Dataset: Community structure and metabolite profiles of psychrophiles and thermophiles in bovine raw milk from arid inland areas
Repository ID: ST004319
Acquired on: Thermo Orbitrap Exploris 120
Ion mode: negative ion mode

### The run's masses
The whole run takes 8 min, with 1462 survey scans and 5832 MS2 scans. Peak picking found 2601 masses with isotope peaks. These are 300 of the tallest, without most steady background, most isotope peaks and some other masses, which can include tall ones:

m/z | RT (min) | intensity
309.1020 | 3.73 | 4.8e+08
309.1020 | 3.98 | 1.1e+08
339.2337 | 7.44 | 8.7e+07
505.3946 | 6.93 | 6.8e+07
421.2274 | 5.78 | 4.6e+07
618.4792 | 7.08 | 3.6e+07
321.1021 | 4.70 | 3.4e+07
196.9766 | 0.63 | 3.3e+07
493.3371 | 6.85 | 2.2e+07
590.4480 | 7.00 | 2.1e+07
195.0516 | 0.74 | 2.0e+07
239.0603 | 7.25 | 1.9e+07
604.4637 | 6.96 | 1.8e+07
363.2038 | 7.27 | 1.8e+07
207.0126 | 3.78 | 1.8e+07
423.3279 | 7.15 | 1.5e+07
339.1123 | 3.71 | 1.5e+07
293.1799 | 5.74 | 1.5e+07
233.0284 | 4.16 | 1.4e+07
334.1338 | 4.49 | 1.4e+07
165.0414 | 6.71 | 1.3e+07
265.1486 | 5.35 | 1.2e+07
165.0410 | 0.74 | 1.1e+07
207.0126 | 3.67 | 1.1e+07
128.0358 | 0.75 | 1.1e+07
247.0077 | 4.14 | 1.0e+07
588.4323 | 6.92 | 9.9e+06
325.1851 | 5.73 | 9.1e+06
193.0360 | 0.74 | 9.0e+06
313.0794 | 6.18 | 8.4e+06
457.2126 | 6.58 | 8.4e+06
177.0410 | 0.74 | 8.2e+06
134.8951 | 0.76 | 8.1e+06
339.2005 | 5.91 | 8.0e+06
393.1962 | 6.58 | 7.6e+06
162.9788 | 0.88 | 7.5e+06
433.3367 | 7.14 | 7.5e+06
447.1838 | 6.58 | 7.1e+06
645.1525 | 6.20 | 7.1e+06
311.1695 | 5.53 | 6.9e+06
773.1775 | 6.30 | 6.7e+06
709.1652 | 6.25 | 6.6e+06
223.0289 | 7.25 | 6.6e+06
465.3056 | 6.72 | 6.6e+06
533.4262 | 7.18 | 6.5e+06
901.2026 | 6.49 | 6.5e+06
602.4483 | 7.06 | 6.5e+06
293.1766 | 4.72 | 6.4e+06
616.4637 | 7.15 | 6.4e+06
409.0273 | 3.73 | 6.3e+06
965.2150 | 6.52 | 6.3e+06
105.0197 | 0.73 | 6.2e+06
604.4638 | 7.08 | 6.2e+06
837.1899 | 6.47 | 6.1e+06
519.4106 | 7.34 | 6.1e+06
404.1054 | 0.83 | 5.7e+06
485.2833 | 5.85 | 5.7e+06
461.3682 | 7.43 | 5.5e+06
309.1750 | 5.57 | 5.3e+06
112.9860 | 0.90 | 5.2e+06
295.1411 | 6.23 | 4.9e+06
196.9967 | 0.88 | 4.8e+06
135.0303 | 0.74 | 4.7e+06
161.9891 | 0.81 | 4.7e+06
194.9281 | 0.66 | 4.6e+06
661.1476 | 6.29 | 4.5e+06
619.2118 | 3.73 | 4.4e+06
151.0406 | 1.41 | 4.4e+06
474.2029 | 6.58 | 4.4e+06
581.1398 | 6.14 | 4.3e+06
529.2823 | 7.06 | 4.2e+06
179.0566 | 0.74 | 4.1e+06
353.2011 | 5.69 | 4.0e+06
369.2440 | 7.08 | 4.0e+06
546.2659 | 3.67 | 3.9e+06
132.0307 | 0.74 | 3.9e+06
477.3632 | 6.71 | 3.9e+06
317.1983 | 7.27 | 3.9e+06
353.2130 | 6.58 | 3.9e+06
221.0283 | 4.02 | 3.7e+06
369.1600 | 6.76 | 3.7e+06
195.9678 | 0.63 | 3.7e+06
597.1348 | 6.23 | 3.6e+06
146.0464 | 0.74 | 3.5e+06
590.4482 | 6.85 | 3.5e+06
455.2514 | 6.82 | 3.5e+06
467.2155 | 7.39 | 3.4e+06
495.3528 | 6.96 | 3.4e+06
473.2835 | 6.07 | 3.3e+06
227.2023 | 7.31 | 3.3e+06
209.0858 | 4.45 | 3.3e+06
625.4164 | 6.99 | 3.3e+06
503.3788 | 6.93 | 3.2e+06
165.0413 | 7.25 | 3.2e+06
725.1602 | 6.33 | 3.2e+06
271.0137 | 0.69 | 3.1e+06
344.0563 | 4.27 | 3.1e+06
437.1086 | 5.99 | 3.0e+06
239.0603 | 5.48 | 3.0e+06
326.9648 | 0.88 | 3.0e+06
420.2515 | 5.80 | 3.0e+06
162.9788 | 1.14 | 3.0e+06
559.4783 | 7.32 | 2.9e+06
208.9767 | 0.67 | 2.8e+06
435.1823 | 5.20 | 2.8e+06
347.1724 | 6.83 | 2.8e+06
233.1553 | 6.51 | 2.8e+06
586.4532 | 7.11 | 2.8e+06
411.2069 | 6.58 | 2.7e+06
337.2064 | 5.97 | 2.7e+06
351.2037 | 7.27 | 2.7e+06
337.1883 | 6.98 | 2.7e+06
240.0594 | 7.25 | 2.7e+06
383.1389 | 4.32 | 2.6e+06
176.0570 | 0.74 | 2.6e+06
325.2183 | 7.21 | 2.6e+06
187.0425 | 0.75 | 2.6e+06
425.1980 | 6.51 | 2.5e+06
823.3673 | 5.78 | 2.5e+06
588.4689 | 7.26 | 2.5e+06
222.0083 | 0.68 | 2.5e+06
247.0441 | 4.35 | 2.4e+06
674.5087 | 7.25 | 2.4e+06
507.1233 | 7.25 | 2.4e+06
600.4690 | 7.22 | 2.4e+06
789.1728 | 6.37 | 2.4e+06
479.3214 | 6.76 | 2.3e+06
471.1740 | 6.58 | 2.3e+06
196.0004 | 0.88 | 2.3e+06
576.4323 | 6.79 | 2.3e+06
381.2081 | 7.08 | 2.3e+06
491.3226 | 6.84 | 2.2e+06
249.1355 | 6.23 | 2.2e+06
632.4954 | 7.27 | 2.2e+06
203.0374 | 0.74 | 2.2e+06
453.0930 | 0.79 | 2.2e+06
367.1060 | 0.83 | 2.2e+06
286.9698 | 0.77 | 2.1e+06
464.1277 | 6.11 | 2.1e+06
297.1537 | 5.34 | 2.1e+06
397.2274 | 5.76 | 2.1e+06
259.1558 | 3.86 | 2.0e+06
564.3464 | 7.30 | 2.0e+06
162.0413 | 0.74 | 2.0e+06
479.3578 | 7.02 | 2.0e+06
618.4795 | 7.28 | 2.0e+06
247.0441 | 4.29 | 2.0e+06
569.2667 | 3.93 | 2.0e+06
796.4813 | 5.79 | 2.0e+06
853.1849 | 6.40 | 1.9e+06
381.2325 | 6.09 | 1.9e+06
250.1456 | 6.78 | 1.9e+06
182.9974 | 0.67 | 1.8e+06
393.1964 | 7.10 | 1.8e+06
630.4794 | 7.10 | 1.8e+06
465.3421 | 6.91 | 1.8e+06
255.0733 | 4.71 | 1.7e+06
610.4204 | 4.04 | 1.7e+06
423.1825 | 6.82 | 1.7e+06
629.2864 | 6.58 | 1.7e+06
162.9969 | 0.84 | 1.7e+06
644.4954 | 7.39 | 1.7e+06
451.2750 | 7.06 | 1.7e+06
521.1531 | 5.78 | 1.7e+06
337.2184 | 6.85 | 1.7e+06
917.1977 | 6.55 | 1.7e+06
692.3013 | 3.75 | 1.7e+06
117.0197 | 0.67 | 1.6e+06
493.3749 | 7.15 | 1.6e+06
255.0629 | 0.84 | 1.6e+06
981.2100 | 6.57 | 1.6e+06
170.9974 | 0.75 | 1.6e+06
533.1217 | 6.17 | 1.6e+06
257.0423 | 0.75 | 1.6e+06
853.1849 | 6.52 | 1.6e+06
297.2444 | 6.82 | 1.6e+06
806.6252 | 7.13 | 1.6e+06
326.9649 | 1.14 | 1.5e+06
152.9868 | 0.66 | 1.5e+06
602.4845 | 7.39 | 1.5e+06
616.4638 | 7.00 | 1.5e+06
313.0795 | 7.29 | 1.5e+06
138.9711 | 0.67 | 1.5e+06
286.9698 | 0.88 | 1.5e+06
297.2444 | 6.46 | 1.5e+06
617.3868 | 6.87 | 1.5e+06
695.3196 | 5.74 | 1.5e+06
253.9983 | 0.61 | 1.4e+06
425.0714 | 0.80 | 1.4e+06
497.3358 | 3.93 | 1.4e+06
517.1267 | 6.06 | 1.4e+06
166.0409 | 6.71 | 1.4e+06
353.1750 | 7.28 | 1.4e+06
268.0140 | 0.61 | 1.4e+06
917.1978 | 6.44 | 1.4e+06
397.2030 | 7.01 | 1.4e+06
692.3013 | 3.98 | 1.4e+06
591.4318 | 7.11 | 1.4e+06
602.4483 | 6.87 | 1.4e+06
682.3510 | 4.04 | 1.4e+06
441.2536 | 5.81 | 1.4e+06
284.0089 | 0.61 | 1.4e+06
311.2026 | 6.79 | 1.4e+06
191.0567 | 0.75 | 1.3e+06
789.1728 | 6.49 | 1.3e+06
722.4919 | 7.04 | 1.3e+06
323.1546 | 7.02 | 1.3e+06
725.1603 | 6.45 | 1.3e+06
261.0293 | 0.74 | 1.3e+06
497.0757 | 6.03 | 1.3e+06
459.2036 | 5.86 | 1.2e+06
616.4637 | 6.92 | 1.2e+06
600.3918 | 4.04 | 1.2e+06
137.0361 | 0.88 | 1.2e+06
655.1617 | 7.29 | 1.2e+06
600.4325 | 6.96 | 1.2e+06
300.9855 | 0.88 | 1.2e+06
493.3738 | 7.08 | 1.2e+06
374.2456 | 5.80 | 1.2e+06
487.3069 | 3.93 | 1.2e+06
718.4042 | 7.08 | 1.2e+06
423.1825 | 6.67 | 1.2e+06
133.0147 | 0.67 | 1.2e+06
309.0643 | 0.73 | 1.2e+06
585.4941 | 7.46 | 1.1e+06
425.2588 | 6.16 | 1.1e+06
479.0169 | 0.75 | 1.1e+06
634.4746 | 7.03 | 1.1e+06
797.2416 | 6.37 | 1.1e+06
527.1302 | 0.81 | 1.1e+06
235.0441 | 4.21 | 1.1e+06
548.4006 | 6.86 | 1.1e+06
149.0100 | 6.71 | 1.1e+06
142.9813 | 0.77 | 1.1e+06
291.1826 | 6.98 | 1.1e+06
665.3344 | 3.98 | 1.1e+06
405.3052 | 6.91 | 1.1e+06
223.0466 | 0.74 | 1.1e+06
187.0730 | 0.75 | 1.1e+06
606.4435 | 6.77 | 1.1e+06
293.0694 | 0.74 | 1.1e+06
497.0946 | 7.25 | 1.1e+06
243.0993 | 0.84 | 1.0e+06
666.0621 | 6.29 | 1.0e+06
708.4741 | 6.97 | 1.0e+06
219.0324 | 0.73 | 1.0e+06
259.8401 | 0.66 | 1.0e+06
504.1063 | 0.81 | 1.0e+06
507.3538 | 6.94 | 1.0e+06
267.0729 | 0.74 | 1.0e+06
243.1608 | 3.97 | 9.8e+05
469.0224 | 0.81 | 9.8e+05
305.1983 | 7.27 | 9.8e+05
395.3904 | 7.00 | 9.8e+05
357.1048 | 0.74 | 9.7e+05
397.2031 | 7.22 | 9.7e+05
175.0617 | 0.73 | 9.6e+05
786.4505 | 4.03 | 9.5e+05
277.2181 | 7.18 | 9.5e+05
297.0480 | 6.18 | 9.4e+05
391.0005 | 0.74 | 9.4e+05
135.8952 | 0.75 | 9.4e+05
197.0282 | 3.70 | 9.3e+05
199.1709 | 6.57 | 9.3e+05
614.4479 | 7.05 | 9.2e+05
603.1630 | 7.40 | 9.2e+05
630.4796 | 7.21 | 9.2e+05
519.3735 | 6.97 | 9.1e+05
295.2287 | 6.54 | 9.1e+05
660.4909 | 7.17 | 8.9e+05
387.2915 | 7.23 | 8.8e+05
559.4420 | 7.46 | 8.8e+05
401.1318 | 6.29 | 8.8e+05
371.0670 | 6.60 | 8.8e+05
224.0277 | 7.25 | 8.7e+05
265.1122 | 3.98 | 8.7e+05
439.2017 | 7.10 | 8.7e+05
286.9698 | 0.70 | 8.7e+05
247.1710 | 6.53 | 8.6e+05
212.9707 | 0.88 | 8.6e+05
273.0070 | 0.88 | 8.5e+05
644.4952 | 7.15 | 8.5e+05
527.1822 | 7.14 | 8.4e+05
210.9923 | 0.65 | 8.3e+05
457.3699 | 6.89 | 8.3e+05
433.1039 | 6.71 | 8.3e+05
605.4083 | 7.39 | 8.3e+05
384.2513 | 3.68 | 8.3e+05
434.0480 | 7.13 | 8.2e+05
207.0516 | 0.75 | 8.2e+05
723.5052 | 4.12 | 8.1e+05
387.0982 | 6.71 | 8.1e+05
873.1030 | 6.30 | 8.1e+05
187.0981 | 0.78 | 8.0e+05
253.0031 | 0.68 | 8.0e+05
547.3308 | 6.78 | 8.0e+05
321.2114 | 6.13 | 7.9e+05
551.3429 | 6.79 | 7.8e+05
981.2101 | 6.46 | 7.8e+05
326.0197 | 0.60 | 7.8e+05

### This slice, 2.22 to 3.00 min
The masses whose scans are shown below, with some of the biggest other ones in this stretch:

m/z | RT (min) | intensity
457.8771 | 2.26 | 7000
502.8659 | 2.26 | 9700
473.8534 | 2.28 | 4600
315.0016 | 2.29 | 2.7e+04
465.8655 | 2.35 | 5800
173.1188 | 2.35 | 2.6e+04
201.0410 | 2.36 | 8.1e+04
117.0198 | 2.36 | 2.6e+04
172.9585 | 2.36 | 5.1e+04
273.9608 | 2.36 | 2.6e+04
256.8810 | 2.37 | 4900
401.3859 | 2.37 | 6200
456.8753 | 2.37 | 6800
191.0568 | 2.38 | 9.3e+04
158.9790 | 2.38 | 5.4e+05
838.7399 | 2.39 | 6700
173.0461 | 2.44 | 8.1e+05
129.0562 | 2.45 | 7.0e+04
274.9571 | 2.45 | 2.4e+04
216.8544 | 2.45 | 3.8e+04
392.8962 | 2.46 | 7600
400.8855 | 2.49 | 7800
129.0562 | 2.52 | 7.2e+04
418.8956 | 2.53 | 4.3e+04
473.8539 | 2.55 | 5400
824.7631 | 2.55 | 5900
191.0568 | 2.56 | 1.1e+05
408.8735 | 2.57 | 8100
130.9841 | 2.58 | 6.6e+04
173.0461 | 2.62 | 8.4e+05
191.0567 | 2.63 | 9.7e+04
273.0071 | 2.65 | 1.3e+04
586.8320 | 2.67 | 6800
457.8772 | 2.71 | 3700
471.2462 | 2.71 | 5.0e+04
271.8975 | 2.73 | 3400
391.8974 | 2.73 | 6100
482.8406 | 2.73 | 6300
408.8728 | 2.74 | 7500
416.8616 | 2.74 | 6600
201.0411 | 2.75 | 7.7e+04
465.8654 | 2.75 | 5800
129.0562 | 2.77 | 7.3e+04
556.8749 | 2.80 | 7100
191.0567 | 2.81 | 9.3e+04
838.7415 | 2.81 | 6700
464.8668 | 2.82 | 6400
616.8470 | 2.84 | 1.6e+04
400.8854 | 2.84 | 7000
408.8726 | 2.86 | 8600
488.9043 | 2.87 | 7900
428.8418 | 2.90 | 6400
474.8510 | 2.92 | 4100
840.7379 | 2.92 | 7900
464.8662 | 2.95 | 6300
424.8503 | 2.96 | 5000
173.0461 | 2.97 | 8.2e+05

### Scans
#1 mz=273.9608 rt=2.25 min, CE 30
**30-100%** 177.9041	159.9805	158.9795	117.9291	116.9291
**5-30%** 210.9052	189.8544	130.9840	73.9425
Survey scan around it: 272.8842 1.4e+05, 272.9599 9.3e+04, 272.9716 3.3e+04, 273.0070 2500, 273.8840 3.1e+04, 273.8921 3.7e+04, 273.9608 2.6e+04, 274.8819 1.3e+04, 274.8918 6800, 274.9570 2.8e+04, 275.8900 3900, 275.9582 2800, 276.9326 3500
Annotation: Reads as inorganic or metal-containing ion. Estimated probability 0.80. The spectrum may be mixed.

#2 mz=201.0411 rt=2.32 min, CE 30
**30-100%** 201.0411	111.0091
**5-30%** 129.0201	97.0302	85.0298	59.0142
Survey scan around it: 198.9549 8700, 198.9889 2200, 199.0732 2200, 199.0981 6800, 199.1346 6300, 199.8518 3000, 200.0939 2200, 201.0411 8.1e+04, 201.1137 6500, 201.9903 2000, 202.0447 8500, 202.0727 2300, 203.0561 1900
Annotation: Fragments: 129.0201 C5H5O4-, 111.0091 C5H3O3-. The ion is C8H9O6-. Estimated probability 0.99.
Structure candidates for C8H10O6 [M-H]-, most likely first:
  3-ethoxycarbonylpent-2-enedioic acid, CCOC(=O)C(=CC(=O)O)CC(=O)O 17%
  other 83%

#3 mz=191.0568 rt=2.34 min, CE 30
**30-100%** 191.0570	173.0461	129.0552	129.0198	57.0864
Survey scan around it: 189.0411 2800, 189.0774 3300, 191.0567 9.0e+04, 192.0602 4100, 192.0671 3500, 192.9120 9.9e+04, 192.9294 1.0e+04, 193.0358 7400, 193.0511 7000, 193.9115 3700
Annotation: Assigned product ions: 173.0461 C7H9O5-, 129.0552 C6H9O3-, 129.0198 C5H5O4-. The ion is C7H11O6-. Estimated probability 1.00.

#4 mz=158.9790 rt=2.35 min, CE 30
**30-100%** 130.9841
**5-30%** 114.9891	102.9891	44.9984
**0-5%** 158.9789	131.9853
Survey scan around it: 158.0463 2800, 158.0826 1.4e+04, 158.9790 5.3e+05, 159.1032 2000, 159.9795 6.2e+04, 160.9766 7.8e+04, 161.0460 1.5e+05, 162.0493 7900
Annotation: Reads as magnesium adduct ion (MgC3H3O6-). Estimated probability 0.86.

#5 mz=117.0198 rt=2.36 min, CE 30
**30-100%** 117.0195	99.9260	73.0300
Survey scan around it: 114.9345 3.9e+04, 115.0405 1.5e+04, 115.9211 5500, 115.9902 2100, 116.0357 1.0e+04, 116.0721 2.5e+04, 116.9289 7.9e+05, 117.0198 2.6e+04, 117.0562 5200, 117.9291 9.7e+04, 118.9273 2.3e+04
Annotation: Likely Succinic acid, O=C(O)CCC(=O)O (C4H6O4, [M-H]-). The spectrum may be mixed.

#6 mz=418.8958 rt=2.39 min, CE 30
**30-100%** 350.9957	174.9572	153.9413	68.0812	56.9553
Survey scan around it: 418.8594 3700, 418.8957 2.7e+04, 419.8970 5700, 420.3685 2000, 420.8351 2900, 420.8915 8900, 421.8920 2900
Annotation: Reads as inorganic or metal-containing ion. Estimated probability 0.65.

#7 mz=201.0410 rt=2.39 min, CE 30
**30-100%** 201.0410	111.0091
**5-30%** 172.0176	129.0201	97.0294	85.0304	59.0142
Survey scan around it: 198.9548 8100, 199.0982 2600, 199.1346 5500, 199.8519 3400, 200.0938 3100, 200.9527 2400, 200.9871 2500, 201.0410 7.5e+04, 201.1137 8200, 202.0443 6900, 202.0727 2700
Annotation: The ion is C8H9O6-. Estimated probability 1.00.

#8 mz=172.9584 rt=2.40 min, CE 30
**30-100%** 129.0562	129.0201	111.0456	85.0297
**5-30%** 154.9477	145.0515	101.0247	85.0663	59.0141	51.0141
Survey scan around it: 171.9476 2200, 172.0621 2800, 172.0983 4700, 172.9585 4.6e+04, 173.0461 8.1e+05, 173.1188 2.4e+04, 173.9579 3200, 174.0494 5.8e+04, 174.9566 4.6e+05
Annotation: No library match. Formula: undetermined. The spectrum may be mixed.

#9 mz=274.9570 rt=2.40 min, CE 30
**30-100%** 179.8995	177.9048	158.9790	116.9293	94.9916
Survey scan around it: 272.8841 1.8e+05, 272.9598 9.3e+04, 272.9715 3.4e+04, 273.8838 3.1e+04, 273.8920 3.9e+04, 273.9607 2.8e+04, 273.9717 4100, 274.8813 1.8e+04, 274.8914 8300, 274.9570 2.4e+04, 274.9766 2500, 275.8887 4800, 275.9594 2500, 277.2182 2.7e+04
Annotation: Reads as inorganic or metal-containing ion. Estimated probability 0.65. The spectrum may be mixed.

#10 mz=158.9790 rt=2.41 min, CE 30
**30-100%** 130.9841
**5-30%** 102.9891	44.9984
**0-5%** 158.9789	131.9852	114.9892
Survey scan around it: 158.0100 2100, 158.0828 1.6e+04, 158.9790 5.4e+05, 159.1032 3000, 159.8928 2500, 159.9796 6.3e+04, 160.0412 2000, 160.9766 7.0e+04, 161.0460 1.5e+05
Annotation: Reads as magnesium adduct ion (MgC3H3O6-). Estimated probability 0.86.

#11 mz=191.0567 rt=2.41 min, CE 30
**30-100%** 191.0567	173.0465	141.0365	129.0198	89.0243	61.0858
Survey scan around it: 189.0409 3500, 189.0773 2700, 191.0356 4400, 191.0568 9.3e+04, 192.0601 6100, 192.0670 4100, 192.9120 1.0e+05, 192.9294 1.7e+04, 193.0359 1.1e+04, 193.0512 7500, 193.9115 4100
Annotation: Fragment formulas: 173.0465 C7H9O5-, 129.0198 C5H5O4-, 89.0243 C3H5O3-. The ion is C7H11O6-. Estimated probability 1.00.

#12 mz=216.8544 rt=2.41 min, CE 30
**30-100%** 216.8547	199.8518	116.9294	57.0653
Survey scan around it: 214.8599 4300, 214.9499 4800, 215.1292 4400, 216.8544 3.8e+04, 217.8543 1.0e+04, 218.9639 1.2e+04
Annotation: Reads as inorganic or metal-containing ion. A better scan would help confirm this. Estimated probability 0.78.

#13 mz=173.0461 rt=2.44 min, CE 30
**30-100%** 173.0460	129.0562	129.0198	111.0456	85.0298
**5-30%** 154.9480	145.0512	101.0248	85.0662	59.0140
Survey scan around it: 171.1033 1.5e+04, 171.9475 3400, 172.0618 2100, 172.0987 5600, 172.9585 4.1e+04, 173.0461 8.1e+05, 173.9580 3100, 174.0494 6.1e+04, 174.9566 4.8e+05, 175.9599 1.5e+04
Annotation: Assigned ions: 129.0562 C6H9O3-, 111.0456 C6H7O2-. The ion is C7H9O5-. Estimated probability 1.00.

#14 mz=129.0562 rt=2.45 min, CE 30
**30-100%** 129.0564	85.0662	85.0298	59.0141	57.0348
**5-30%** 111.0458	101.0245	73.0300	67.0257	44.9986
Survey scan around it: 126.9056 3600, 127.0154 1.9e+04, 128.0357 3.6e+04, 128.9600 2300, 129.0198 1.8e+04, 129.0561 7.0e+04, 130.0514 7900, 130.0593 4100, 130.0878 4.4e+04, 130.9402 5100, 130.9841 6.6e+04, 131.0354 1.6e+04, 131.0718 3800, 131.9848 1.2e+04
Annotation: Assigned ions: 111.0458 C6H7O2-, 101.0245 C4H5O3-, 85.0662 C5H9O-, 85.0298 C4H5O2-, 59.0141 C2H3O2-, 57.0348 C3H5O-. The ion is C6H9O3-. Estimated probability 1.00.

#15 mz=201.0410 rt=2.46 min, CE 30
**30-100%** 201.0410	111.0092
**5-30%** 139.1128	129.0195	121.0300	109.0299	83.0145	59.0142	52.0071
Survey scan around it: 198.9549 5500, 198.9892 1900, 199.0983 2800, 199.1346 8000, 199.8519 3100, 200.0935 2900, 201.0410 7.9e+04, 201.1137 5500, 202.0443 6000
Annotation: Fragment formulas: 129.0195 C5H5O4-, 121.0300 C7H5O2-, 111.0092 C5H3O3-, 59.0142 C2H3O2-. The ion is C8H9O6-. Estimated probability 1.00.

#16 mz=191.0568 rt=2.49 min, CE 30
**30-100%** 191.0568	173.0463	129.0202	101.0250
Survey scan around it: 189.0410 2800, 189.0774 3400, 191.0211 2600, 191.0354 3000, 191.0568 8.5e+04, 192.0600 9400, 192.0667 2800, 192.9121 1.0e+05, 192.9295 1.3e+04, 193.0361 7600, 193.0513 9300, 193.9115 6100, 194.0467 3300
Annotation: The ion is C7H11O6-. Estimated probability 1.00.

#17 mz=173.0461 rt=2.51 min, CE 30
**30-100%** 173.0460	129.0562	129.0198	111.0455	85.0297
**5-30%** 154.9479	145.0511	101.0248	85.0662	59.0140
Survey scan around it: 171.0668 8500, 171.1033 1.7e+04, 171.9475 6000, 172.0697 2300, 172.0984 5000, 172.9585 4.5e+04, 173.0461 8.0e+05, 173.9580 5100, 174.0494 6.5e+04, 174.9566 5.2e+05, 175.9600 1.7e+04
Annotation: Assigned product ions: 129.0562 C6H9O3-, 129.0198 C5H5O4-, 111.0455 C6H7O2-, 85.0297 C4H5O2-. The ion is C7H9O5-. Estimated probability 1.00.

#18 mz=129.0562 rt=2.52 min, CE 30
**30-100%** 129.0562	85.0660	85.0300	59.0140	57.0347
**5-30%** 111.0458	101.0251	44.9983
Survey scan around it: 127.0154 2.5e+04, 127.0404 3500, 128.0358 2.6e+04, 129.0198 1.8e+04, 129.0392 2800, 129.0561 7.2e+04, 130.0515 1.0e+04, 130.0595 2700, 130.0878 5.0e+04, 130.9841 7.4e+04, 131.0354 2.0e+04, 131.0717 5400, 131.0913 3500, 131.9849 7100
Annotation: Peaks explained: 85.0660 C5H9O-, 59.0140 C2H3O2-, 57.0347 C3H5O-. The ion is C6H9O3-. Estimated probability 1.00.

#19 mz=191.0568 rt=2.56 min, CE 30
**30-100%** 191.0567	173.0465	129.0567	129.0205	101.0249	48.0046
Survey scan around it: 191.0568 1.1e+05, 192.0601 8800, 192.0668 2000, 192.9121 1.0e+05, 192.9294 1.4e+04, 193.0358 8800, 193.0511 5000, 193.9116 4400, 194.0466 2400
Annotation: Peaks explained: 173.0465 C7H9O5-, 129.0567 C6H9O3-. The ion is C7H11O6-. Estimated probability 0.99.

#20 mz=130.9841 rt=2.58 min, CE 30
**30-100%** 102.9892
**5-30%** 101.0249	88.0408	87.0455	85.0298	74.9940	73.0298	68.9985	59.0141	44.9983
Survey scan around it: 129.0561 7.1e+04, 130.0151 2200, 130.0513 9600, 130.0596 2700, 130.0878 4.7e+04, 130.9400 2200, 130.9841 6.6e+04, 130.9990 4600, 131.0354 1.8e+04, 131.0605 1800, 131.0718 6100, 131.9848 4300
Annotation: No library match. Formula: undetermined. Losses from the precursor: CO to 102.9892.

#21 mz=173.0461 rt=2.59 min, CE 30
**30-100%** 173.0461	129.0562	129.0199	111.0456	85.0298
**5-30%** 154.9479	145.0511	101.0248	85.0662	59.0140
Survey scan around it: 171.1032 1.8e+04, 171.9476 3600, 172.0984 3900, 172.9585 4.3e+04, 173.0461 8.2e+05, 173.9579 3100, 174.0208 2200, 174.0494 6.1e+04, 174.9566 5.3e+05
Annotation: Assigned product ions: 129.0562 C6H9O3-, 111.0456 C6H7O2-, 85.0298 C4H5O2-. The ion is C7H9O5-. Estimated probability 1.00.

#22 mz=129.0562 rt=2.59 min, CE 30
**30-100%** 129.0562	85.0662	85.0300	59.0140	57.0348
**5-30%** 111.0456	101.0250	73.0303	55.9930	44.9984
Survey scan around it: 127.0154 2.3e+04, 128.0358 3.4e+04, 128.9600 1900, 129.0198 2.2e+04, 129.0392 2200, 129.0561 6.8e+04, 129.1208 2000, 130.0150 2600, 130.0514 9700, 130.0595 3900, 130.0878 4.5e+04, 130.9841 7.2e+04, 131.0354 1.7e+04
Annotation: Peaks explained: 85.0300 C4H5O2-, 59.0140 C2H3O2-. The ion is C6H9O3-. Estimated probability 1.00.

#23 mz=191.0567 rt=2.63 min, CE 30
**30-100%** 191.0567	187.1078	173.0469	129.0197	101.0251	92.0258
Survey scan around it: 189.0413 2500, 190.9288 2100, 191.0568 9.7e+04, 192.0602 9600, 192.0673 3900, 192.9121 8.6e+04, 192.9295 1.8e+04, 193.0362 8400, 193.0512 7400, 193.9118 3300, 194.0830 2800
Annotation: Fragments: 173.0469 C7H9O5-, 129.0197 C5H5O4-. The ion is C7H11O6-. Estimated probability 0.99.

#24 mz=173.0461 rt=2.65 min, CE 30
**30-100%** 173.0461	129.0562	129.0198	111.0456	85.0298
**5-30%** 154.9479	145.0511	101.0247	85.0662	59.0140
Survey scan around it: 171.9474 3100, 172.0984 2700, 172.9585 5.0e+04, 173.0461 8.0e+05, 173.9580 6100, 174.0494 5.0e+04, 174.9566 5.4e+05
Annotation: Fragments: 129.0562 C6H9O3-, 111.0456 C6H7O2-, 85.0298 C4H5O2-. The ion is C7H9O5-. Estimated probability 1.00.

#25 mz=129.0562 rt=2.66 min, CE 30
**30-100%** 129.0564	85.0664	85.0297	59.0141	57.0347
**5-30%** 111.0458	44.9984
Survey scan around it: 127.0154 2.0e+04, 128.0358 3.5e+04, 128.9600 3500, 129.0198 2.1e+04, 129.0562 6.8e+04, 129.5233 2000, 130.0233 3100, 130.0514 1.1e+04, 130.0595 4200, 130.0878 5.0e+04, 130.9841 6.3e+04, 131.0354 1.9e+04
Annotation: Assigned ions: 59.0141 C2H3O2-, 57.0347 C3H5O-. The ion is C6H9O3-. Estimated probability 1.00.

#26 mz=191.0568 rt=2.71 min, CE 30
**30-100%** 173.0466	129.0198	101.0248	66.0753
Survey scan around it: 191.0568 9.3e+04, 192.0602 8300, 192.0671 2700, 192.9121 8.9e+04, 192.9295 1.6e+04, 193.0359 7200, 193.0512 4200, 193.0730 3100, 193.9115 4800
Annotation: Fragment formulas: 173.0466 C7H9O5-, 129.0198 C5H5O4-, 101.0248 C4H5O3-. The ion is C7H11O6-. Estimated probability 1.00.

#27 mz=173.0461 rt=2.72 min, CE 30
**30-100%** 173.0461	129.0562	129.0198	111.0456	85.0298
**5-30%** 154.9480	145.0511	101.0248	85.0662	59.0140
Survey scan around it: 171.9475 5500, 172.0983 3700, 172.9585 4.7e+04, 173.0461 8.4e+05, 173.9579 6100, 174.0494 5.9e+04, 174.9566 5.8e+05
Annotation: Assigned product ions: 129.0562 C6H9O3-, 129.0198 C5H5O4-, 111.0456 C6H7O2-, 85.0662 C5H9O-, 85.0298 C4H5O2-, 59.0140 C2H3O2-. The ion is C7H9O5-. Estimated probability 1.00.

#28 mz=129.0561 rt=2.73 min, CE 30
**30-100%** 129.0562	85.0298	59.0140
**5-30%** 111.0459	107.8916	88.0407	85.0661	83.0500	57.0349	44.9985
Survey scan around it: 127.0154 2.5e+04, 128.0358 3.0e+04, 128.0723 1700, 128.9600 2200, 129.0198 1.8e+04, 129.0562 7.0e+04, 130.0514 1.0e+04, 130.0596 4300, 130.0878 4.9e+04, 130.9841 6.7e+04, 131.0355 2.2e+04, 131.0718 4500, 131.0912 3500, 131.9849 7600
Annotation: The ion is C6H9O3-. Estimated probability 1.00.

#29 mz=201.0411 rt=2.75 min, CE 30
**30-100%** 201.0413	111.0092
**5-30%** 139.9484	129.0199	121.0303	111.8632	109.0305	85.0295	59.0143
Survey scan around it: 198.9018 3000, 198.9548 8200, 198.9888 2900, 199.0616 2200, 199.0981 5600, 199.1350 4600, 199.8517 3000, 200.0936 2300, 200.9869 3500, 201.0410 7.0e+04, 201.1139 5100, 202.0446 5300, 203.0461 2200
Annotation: Assigned product ions: 129.0199 C5H5O4-, 121.0303 C7H5O2-, 111.0092 C5H3O3-, 59.0143 C2H3O2-. The ion is C8H9O6-. Estimated probability 1.00.

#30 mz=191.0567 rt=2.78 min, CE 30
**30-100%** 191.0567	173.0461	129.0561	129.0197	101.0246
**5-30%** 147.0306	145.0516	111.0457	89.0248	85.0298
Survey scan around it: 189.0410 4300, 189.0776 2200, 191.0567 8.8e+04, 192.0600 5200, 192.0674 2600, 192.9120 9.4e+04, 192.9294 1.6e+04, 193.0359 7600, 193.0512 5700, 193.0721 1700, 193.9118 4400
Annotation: Fragments: 173.0461 C7H9O5-, 147.0306 C5H7O5-, 129.0561 C6H9O3-, 129.0197 C5H5O4-, 101.0246 C4H5O3-, 85.0298 C4H5O2-. The ion is C7H11O6-. Estimated probability 1.00.

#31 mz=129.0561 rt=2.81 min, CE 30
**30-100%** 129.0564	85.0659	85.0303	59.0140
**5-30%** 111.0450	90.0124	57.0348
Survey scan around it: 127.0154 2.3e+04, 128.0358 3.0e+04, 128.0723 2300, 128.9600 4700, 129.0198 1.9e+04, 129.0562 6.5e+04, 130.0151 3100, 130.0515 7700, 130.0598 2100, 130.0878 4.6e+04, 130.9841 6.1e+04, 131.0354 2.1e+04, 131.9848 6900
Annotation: Fragment formulas: 111.0450 C6H7O2-, 85.0659 C5H9O-, 85.0303 C4H5O2-, 59.0140 C2H3O2-, 57.0348 C3H5O-. The ion is C6H9O3-. Estimated probability 1.00.

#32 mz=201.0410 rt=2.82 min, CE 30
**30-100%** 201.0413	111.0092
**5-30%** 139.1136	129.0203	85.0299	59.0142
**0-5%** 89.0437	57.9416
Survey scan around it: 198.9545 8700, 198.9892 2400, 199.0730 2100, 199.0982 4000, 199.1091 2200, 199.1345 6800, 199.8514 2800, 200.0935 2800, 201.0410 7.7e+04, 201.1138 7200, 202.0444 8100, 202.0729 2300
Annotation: Fragments: 111.0092 C5H3O3-, 59.0142 C2H3O2-. The ion is C8H9O6-. Estimated probability 0.99.
Structure candidates for C8H10O6 [M-H]-, most likely first:
  3-ethoxycarbonylpent-2-enedioic acid, CCOC(=O)C(=CC(=O)O)CC(=O)O 17%
  other 83%

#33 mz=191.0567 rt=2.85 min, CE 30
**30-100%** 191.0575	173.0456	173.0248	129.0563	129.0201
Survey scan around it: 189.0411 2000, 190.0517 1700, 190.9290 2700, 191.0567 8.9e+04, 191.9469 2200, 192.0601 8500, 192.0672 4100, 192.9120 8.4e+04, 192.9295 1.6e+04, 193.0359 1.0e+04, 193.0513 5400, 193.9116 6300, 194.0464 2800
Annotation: Assigned product ions: 173.0456 C7H9O5-, 129.0201 C5H5O4-. The ion is C7H11O6-. Estimated probability 1.00.

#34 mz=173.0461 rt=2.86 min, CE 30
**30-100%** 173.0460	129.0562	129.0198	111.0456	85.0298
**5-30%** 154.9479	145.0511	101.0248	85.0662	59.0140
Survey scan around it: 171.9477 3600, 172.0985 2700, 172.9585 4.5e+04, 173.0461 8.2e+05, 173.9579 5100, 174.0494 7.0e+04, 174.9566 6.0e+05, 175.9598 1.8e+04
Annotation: Peaks explained: 129.0562 C6H9O3-, 111.0456 C6H7O2-. The ion is C7H9O5-. Estimated probability 1.00.

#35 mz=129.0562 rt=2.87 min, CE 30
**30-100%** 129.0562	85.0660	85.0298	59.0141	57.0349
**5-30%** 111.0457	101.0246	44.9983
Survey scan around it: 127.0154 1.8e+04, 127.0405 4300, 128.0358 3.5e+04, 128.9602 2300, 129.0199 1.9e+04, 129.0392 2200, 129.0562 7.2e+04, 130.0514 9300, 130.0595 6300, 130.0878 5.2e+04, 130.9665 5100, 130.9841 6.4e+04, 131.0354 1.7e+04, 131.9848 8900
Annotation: Peaks explained: 101.0246 C4H5O3-, 85.0660 C5H9O-, 85.0298 C4H5O2-, 59.0141 C2H3O2-, 57.0349 C3H5O-, 44.9983 CHO2-. The ion is C6H9O3-. Estimated probability 1.00.

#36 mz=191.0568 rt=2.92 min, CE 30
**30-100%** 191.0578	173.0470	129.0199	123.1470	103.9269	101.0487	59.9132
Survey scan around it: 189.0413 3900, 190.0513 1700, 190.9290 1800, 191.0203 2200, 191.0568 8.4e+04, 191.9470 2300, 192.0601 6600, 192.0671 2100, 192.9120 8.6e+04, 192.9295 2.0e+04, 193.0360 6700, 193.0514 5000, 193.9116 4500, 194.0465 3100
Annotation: Fragments: 173.0470 C7H9O5-, 129.0199 C5H5O4-. The ion is C7H11O6-. Estimated probability 0.99.

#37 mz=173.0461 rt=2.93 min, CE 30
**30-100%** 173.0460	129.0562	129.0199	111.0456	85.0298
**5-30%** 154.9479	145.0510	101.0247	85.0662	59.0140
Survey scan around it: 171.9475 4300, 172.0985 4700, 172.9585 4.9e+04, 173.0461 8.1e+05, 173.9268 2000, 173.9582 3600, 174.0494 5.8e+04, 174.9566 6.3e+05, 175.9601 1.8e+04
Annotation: Fragment formulas: 129.0562 C6H9O3-, 129.0199 C5H5O4-, 111.0456 C6H7O2-. The ion is C7H9O5-. Estimated probability 1.00.

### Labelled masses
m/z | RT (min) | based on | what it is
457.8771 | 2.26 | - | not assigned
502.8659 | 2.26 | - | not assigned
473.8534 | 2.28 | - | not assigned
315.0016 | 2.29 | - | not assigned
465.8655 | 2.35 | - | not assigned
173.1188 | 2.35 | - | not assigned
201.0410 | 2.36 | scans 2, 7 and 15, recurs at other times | C8H9O6- (perhaps background, or a peak's tail)
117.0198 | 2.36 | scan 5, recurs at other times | likely Succinic acid, C4H6O4 [M-H]- (the spectrum may be mixed) (perhaps background, or a peak's tail)
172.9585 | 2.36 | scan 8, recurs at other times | not assigned (perhaps background, or a peak's tail)
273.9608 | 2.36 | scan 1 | probably an inorganic or metal-containing ion
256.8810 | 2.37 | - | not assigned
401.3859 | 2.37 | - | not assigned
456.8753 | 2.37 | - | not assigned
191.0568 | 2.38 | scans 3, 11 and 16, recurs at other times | C7H11O6- (perhaps background, or a peak's tail)
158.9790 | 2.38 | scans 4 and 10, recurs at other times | probably a magnesium adduct ion (perhaps background, or a peak's tail)
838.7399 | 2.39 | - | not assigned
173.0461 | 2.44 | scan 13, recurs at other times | C7H9O5- (perhaps background, or a peak's tail)
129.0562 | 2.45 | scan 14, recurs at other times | C6H9O3- (perhaps background, or a peak's tail)
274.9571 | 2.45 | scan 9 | probably an inorganic or metal-containing ion
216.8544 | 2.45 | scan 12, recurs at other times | probably an inorganic or metal-containing ion (perhaps background, or a peak's tail)
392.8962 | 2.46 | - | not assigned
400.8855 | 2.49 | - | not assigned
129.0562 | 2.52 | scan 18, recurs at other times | C6H9O3- (perhaps background, or a peak's tail)
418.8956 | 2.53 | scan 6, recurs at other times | probably an inorganic or metal-containing ion (perhaps background, or a peak's tail)
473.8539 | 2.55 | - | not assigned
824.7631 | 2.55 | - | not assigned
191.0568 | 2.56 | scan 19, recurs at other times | C7H11O6- (perhaps background, or a peak's tail)
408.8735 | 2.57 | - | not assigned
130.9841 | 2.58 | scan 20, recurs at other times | not assigned (perhaps background, or a peak's tail)
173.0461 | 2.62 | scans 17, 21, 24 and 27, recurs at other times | C7H9O5- (perhaps background, or a peak's tail)
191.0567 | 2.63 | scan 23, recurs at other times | C7H11O6- (perhaps background, or a peak's tail)
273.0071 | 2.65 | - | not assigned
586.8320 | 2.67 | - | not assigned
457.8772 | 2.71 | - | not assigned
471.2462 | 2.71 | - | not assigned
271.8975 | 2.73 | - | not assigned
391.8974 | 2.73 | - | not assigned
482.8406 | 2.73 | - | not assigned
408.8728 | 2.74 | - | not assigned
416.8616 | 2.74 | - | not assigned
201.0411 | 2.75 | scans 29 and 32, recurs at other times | C8H9O6- (perhaps background, or a peak's tail)
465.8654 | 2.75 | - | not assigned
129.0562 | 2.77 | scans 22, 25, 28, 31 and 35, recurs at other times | C6H9O3- (perhaps background, or a peak's tail)
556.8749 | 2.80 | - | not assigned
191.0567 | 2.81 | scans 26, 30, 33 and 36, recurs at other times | C7H11O6- (perhaps background, or a peak's tail)
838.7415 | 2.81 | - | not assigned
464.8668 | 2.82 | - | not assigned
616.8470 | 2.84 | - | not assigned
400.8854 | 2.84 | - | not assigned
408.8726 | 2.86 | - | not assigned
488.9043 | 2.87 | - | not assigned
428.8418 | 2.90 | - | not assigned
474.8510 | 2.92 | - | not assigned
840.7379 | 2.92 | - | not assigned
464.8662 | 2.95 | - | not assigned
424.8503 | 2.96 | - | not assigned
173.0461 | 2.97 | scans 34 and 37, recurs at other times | C7H9O5- (perhaps background, or a peak's tail)